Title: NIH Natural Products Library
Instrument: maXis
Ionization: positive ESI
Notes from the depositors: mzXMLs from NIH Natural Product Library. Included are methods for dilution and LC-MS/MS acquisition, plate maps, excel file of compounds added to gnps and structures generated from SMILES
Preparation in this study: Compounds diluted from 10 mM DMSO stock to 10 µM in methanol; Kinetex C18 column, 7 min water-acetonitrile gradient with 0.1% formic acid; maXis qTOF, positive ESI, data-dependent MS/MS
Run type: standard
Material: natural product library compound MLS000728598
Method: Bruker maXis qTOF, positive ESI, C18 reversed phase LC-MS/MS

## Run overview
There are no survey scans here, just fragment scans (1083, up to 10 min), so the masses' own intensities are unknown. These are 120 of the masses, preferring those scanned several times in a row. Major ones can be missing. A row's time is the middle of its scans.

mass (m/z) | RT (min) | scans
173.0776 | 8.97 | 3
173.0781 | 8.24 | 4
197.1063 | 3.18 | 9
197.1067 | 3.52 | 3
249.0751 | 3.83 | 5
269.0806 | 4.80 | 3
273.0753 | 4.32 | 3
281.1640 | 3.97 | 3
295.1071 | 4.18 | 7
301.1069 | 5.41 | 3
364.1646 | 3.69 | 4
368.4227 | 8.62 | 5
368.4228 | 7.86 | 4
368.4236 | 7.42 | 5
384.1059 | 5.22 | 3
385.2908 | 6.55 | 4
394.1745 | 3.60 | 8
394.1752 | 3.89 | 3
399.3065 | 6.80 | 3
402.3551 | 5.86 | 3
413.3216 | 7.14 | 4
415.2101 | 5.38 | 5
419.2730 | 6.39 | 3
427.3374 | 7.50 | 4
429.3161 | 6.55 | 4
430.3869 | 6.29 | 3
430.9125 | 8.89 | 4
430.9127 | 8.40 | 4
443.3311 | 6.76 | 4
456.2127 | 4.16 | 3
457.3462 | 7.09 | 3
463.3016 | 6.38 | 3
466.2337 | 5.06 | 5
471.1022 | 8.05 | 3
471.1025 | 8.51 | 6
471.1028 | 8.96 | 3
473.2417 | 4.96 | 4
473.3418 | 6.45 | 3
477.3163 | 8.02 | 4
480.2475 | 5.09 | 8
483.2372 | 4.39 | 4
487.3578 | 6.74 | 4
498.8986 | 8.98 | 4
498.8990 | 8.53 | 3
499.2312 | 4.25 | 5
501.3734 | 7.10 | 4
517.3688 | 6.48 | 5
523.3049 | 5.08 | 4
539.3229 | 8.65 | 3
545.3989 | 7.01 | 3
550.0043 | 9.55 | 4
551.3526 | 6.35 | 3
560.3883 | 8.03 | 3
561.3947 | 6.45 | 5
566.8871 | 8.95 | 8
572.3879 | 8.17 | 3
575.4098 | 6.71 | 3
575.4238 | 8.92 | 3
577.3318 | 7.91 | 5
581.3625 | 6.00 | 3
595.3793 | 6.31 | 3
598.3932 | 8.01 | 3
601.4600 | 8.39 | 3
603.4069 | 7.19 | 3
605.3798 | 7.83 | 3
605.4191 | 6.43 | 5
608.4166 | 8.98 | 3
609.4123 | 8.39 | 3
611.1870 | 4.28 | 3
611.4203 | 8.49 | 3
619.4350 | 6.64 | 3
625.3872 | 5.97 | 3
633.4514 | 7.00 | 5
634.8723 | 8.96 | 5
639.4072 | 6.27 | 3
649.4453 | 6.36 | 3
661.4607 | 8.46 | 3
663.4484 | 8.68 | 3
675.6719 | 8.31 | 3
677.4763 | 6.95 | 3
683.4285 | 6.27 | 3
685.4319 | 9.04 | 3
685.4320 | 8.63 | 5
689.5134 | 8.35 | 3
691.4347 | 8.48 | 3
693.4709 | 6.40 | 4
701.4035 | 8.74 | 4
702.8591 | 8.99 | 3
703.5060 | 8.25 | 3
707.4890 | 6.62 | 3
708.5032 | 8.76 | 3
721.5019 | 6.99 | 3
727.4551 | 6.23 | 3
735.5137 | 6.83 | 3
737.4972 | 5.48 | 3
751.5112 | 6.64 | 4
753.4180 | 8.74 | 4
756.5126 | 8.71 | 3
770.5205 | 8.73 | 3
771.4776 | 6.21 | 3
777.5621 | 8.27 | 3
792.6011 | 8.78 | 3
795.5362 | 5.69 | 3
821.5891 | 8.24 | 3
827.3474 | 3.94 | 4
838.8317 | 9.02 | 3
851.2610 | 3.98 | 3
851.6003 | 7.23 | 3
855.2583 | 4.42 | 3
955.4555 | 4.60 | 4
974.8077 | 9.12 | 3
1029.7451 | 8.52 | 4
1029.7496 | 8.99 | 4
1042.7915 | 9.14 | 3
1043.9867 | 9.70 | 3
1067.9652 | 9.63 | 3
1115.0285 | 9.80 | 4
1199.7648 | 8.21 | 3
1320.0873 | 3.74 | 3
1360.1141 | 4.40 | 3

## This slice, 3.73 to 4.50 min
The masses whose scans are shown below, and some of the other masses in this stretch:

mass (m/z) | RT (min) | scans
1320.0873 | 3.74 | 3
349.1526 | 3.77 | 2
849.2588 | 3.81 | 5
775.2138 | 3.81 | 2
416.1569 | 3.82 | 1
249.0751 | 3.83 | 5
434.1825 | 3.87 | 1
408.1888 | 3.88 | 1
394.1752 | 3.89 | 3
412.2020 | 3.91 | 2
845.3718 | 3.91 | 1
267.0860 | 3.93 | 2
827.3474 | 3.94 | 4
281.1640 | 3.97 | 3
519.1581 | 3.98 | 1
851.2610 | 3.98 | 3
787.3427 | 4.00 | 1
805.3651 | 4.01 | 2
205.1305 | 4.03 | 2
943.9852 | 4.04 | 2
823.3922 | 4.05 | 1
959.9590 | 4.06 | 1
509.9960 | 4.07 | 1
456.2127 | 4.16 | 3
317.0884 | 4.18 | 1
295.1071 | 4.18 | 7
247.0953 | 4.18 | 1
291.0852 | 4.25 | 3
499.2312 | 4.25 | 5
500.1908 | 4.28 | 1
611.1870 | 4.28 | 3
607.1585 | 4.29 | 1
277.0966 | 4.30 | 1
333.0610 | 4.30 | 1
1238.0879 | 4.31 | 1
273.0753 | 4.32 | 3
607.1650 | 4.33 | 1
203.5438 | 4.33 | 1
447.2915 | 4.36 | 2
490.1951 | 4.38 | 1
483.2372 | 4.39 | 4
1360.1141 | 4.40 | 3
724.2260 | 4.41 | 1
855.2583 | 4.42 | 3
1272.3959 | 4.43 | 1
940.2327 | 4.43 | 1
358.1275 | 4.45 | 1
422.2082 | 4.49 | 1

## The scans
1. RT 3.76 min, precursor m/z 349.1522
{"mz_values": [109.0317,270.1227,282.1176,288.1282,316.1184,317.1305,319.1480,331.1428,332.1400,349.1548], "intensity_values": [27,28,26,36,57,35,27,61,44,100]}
Neutral losses: H2O to 331.1428, CH4O to 317.1305.

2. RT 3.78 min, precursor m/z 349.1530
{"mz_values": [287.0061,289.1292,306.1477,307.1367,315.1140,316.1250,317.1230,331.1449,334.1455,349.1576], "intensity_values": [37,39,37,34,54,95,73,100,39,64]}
Neutral losses: H2O to 331.1449, HNCO to 306.1477. Ion formula probably C21H21N2O3+.

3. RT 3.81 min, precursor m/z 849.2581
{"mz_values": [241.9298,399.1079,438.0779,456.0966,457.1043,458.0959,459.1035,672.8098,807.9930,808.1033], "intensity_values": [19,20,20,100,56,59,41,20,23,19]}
Unknown.

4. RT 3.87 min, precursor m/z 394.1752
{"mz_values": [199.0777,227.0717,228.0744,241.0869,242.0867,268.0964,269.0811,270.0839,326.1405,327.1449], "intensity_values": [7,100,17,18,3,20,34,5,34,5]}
Assigned product ions: 269.0811 C16H13O4+, 227.0717 C14H11O3+. [M+H]+ of C22H23N3O4; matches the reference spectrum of Cc1coc2cc3oc(=O)c(CCC(=O)NCCCn4ccnc4)c(C)c3cc12. Compound class: Phenylpropanoids and polyketides / Coumarins and derivatives.

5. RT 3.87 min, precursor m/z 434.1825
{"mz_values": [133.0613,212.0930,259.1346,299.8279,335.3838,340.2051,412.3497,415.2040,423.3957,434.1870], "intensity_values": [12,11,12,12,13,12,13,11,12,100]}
Ion formula C23H26FN3NaO3+; adduct and structure open. This ion alone may not settle the call.

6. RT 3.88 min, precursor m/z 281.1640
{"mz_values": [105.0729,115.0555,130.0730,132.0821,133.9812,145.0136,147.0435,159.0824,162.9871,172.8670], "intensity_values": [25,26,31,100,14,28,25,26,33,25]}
Ion formula probably C18H21N2O+. This scan alone may not settle the call. Much of the strong signal is not assigned to this ion.

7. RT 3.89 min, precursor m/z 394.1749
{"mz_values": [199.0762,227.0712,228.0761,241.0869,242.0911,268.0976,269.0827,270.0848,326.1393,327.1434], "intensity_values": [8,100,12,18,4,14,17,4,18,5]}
Fragment formulas: 326.1393 C19H20NO4+, 269.0827 C16H13O4+, 241.0869 C15H13O3+, 227.0712 C14H11O3+. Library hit: Cc1coc2cc3oc(=O)c(CCC(=O)NCCCn4ccnc4)c(C)c3cc12; C22H23N3O4; [M+H]+. (Phenylpropanoids and polyketides / Coumarins and derivatives)

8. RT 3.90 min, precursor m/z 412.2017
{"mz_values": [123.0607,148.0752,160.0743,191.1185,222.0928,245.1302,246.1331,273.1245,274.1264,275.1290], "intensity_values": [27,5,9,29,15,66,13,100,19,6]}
Assigned product ions: 273.1245 C15H17N2O3+, 123.0607 C8H8F+. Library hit: O=C(CCC(=O)N1CC2CC(C1)c1cccc(=O)n1C2)NCCc1ccccc1F; C23H26FN3O3; [M+H]+.

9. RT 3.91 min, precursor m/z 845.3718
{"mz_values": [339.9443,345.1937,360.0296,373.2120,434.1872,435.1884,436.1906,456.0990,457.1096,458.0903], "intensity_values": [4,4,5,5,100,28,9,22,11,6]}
Tentatively O=C(CCC(=O)N1CC2CC(C1)c1cccc(=O)n1C2)NCCc1ccccc1F or a related isomer (C23H26FN3O3, [2M+Na]+). Class: Lupin alkaloids. This ion alone may not settle the call.

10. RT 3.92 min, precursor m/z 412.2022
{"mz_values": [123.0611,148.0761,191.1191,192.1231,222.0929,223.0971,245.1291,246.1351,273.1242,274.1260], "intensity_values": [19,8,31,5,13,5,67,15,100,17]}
Peaks explained: 273.1242 C15H17N2O3+, 123.0611 C8H8F+. C23H26FN3O3, [M+H]+, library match (level 2). SMILES O=C(CCC(=O)N1CC2CC(C1)c1cccc(=O)n1C2)NCCc1ccccc1F

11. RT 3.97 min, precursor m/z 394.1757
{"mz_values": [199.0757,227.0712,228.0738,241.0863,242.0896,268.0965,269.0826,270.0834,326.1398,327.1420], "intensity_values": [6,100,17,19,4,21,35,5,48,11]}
Assigned ions: 326.1398 C19H20NO4+, 227.0712 C14H11O3+. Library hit: Cc1coc2cc3oc(=O)c(CCC(=O)NCCCn4ccnc4)c(C)c3cc12; C22H23N3O4; [M+H]+. Compound class: Coumarins and derivatives.

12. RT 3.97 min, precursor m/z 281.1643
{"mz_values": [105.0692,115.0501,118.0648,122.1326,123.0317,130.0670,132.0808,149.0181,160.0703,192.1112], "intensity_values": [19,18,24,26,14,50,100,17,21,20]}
Peaks explained: 132.0808 C9H10N+, 130.0670 C9H8N+, 118.0648 C8H8N+, 105.0692 C8H9+. Ion C18H21N2O+, likely [M+H]+ of C18H20N2O; structure open.
Structure candidates for C18H20N2O [M+H]+, most likely first: 29% O=C(NCCc1ccccc1)C1Cc2ccccc2CN1; 7% CCc1ccccc1NC(=O)C1Cc2ccccc2CN1; 64% not listed

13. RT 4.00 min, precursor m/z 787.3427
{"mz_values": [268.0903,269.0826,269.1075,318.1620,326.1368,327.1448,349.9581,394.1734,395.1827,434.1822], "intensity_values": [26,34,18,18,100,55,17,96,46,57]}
Ion C44H47N6O8+, likely [2M+H]+ of C22H23N3O4; structure open. This ion alone may not settle the call.

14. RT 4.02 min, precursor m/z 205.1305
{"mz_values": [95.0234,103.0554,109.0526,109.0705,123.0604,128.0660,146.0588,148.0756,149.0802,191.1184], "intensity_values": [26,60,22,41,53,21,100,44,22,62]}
Neutral losses: C3H9N to 146.0588.

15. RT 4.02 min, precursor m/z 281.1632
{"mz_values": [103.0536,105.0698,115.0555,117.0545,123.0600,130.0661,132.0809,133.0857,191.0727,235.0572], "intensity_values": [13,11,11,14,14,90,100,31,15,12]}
Fragment formulas: 132.0809 C9H10N+, 130.0661 C9H8N+. Ion C18H21N2O+, likely [M+H]+ of C18H20N2O; structure open.

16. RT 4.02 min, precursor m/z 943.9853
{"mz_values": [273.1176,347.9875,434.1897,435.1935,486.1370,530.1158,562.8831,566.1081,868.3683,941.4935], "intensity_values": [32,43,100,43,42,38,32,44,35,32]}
Unknown.

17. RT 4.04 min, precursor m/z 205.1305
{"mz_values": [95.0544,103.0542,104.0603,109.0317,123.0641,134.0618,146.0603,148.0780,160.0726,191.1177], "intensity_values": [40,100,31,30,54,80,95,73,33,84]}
Neutral losses: C2H7N to 160.0726.

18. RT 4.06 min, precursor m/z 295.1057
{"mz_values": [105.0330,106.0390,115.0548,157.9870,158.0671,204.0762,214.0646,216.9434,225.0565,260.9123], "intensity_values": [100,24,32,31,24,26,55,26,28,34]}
Ion formula C17H15N2O3+; adduct and structure open. This scan alone may not settle the call. Much of the strong signal is not assigned to this ion.

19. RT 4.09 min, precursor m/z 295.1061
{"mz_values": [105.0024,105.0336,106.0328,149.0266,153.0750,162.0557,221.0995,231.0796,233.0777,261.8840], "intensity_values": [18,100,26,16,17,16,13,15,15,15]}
Ion formula C17H15N2O3+; adduct and structure open. This scan alone may not settle the call.

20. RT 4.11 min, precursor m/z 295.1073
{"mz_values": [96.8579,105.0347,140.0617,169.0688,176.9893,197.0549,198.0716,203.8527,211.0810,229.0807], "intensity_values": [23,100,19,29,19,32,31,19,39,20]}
Ion formula C17H15N2O3+; adduct and structure open. This scan alone may not settle the call.

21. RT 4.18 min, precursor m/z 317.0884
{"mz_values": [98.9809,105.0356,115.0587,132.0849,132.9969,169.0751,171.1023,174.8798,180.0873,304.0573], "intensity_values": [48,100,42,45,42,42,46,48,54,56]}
Ion formula C17H14N2NaO3+; adduct and structure open. This ion alone may not settle the call. Much of the strong signal is not assigned to this ion.

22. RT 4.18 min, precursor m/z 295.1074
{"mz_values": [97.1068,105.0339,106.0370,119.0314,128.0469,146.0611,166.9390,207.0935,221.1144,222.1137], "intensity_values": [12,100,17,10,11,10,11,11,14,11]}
Fragments: 207.0935 C14H11N2+, 146.0611 C9H8NO+, 105.0339 C7H5O+. Tentatively N#CC1C(O)C(O)c2ccccc2N1C(=O)c1ccccc1 or a related isomer (C17H14N2O3, [M+H]+).
Structure candidates for C17H14N2O3 [M+H]+, most likely first: 43% N#CC1C(O)C(O)c2ccccc2N1C(=O)c1ccccc1; 57% not listed

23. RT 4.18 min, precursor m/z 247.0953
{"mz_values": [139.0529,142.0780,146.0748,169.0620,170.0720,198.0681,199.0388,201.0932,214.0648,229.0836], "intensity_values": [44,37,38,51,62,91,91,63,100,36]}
Peaks explained: 201.0932 C13H13O2+, 199.0388 C12H7O3+, 139.0529 C11H7+. Ion formula C14H15O4+; adduct and structure open. Much of the strong signal is not assigned to this ion.

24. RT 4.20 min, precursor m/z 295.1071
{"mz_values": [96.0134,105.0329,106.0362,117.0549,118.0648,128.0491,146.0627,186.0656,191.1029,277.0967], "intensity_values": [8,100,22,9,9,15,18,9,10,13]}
Neutral losses: H2O to 277.0967. Fragment formulas: 277.0967 C17H13N2O2+, 128.0491 C9H6N+, 117.0549 C5H9O3+, 105.0329 C7H5O+. Tentatively N#CC1C(O)C(O)c2ccccc2N1C(=O)c1ccccc1 or a related isomer (C17H14N2O3, [M+H]+).
Structure candidates for C17H14N2O3 [M+H]+, most likely first: 43% N#CC1C(O)C(O)c2ccccc2N1C(=O)c1ccccc1; 57% not listed

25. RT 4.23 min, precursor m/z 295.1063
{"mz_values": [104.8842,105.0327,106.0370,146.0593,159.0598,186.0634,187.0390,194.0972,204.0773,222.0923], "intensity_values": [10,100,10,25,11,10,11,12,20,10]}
Fragment formulas: 222.0923 C15H12NO+, 194.0972 C14H12N+, 187.0390 C11H7O3+, 146.0593 C9H8NO+, 105.0327 C7H5O+. Tentatively N#CC1C(O)C(O)c2ccccc2N1C(=O)c1ccccc1 or a related isomer (C17H14N2O3, [M+H]+).
Structure candidates for C17H14N2O3 [M+H]+, most likely first: 43% N#CC1C(O)C(O)c2ccccc2N1C(=O)c1ccccc1; 57% not listed

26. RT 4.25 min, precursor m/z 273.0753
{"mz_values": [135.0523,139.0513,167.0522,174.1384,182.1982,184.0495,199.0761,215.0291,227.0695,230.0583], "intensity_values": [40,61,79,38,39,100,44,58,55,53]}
Neutral losses: CH2O2 to 227.0695, C2H2O3 to 199.0761. Fragment formulas: 227.0695 C14H11O3+, 199.0761 C13H11O2+. Ion C15H13O5+, likely [M+H]+ of C15H12O5; structure open. Much of the strong signal is not assigned to this ion.

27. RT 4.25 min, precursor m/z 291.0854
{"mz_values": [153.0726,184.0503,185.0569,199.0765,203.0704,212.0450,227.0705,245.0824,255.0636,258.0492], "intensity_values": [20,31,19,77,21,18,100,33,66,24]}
Neutral losses: 2 H2O to 255.0636, CH2O2 to 245.0824, CH2O2 + H2O to 227.0705. Fragment formulas: 227.0705 C14H11O3+, 199.0765 C13H11O2+. Ion C15H15O6+, likely [M+H]+ of C15H14O6; structure open.
Structure candidates for C15H14O6 [M+H]+, most likely first: 14% Dehydroaltenuene A, COc1cc(O)c2c(c1)C1=CC(=O)C(O)CC1(C)OC2=O; 4% CC1=CC(=O)c2c(O)c3c(c(O)c2C1=O)CC(O)CC3O; 82% not listed

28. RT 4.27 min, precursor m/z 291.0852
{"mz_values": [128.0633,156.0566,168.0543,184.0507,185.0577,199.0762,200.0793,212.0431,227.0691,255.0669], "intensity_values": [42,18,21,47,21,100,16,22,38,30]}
Neutral losses: 2 H2O to 255.0669, CH2O2 + H2O to 227.0691. Assigned ions: 227.0691 C14H11O3+, 199.0762 C13H11O2+. Ion C15H15O6+, likely [M+H]+ of C15H14O6; structure open.

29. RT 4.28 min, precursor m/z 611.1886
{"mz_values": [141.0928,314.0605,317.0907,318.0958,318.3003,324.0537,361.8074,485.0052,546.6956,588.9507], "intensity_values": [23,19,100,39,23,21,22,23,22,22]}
Tentatively N#CC1C(O)C(O)c2ccccc2N1C(=O)c1ccccc1 or a related isomer (C17H14N2O3, [2M+Na]+). This ion alone may not settle the call.

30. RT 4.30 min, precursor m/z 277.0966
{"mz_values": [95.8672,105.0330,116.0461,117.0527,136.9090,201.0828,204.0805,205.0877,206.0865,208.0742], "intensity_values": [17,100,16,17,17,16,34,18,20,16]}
Appears at about the same time as scan 29, and together they fit one molecule, C17H14N2O3, as [2M+Na]+ there and [M+H-H2O]+ here. So this ion is probably C17H13N2O2+.

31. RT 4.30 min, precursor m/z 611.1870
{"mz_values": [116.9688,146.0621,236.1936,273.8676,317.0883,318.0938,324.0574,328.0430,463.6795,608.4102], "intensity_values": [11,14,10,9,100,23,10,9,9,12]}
Tentatively N#CC1C(O)C(O)c2ccccc2N1C(=O)c1ccccc1 or a related isomer (C17H14N2O3, [2M+Na]+). This ion alone may not settle the call.

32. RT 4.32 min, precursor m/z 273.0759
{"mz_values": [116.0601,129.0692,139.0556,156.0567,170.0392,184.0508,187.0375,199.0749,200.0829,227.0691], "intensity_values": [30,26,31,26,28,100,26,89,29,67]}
Appears at about the same time as scan 27, and together they fit one molecule, C15H14O6, as [M+H]+ there and [M+H-H2O]+ here. That would make the ion C15H13O5+.

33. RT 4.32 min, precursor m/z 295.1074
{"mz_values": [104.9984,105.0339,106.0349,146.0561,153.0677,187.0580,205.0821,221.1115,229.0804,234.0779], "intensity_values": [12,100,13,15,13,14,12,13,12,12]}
Tentatively N#CC1C(O)C(O)c2ccccc2N1C(=O)c1ccccc1 or a related isomer (C17H14N2O3, [M+H]+). This scan alone may not settle the call.
Structure candidates for C17H14N2O3 [M+H]+, most likely first: 35% N#CC1C(O)C(O)c2ccccc2N1C(=O)c1ccccc1; 65% not listed

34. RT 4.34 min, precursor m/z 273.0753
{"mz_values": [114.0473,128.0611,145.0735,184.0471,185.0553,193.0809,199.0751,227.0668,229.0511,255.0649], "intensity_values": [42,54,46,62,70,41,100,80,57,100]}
Elutes with scan 27, and together they fit one molecule, C15H14O6, as [M+H]+ there and [M+H-H2O]+ here. That would make the ion C15H13O5+.

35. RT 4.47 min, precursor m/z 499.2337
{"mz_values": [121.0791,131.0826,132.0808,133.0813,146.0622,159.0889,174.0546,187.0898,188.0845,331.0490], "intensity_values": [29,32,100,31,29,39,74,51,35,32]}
Peaks explained: 174.0546 C10H8NO2+, 159.0889 C5H11N4O2+, 132.0808 C9H10N+, 131.0826 C5H11N2O2+. Ion formula probably C29H31N4O4+.

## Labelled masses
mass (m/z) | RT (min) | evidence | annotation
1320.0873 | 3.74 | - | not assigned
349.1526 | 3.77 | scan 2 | tentatively C21H21N2O3+
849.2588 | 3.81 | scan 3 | not assigned
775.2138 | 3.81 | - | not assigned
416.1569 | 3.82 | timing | probably [M+Na]+ of the molecule that gives 394.1752 (C22H23N3O4)
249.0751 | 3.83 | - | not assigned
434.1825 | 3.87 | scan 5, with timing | probably [M+Na]+ of the molecule that gives 412.2020 (C23H26FN3O3)
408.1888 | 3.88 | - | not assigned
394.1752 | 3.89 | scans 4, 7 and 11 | putatively Cc1coc2cc3oc(=O)c(CCC(=O)NCCCn4ccnc4)c(C)c3cc12, C22H23N3O4 [M+H]+
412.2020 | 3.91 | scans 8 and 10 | putatively O=C(CCC(=O)N1CC2CC(C1)c1cccc(=O)n1C2)NCCc1ccccc1F, C23H26FN3O3 [M+H]+
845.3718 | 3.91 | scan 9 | tentatively O=C(CCC(=O)N1CC2CC(C1)c1cccc(=O)n1C2)NCCc1ccccc1F or an isomer, C23H26FN3O3 [2M+Na]+
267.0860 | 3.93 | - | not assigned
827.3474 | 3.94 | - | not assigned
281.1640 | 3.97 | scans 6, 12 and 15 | probably C18H20N2O [M+H]+
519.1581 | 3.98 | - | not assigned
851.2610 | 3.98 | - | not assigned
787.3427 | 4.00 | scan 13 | probably C22H23N3O4 [2M+H]+
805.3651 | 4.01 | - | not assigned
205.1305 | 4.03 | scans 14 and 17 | not assigned
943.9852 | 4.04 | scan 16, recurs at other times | not assigned (perhaps background, or a peak's tail)
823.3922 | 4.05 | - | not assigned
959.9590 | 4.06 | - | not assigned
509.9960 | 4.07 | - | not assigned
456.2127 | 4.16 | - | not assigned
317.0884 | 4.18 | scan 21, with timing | probably [M+Na]+ of the molecule that gives 295.1071 (tentatively N#CC1C(O)C(O)c2ccccc2N1C(=O)c1ccccc1 or an isomer)
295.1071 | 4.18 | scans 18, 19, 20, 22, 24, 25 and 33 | tentatively N#CC1C(O)C(O)c2ccccc2N1C(=O)c1ccccc1 or an isomer, C17H14N2O3 [M+H]+
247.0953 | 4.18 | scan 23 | probably C14H15O4+ (the spectrum may be mixed)
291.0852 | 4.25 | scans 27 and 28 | probably C15H14O6 [M+H]+
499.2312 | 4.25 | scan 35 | tentatively C29H31N4O4+
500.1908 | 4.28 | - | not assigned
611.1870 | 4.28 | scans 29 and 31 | tentatively N#CC1C(O)C(O)c2ccccc2N1C(=O)c1ccccc1 or an isomer, C17H14N2O3 [2M+Na]+
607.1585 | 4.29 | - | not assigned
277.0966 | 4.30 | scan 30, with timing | probably [M+H-H2O]+ of the molecule that gives 611.1870 (tentatively N#CC1C(O)C(O)c2ccccc2N1C(=O)c1ccccc1 or an isomer)
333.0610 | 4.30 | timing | probably [M+K]+ of the molecule that gives 611.1870 (tentatively N#CC1C(O)C(O)c2ccccc2N1C(=O)c1ccccc1 or an isomer)
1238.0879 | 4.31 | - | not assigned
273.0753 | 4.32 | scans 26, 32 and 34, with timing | probably [M+H-H2O]+ of the molecule that gives 291.0852 (C15H14O6)
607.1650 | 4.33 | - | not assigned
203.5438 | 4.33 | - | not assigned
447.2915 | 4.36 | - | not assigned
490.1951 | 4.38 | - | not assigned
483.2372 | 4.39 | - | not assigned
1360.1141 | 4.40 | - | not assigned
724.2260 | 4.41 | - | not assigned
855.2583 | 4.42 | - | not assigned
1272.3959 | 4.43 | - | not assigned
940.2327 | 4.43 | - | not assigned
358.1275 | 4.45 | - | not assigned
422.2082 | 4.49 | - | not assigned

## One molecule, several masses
- At 3.89 min, 2 masses probably come from one molecule, putatively Cc1coc2cc3oc(=O)c(CCC(=O)NCCCn4ccnc4)c(C)c3cc12 (C22H23N3O4): 394.1752 [M+H]+ and 416.1569 [M+Na]+.
- At 3.91 min, 2 masses probably come from one molecule, putatively O=C(CCC(=O)N1CC2CC(C1)c1cccc(=O)n1C2)NCCc1ccccc1F (C23H26FN3O3): 412.2020 [M+H]+ and 434.1825 [M+Na]+.
- At 4.18 min, 2 masses probably come from one molecule, tentatively N#CC1C(O)C(O)c2ccccc2N1C(=O)c1ccccc1 or an isomer (C17H14N2O3): 295.1071 [M+H]+ and 317.0884 [M+Na]+.
- At 4.25 min, 2 masses probably come from one molecule, C15H14O6: 291.0852 [M+H]+ and 273.0753 [M+H-H2O]+.
- At 4.28 min, 3 masses probably come from one molecule, tentatively N#CC1C(O)C(O)c2ccccc2N1C(=O)c1ccccc1 or an isomer (C17H14N2O3): 611.1870 [2M+Na]+, 333.0610 [M+K]+ and 277.0966 [M+H-H2O]+.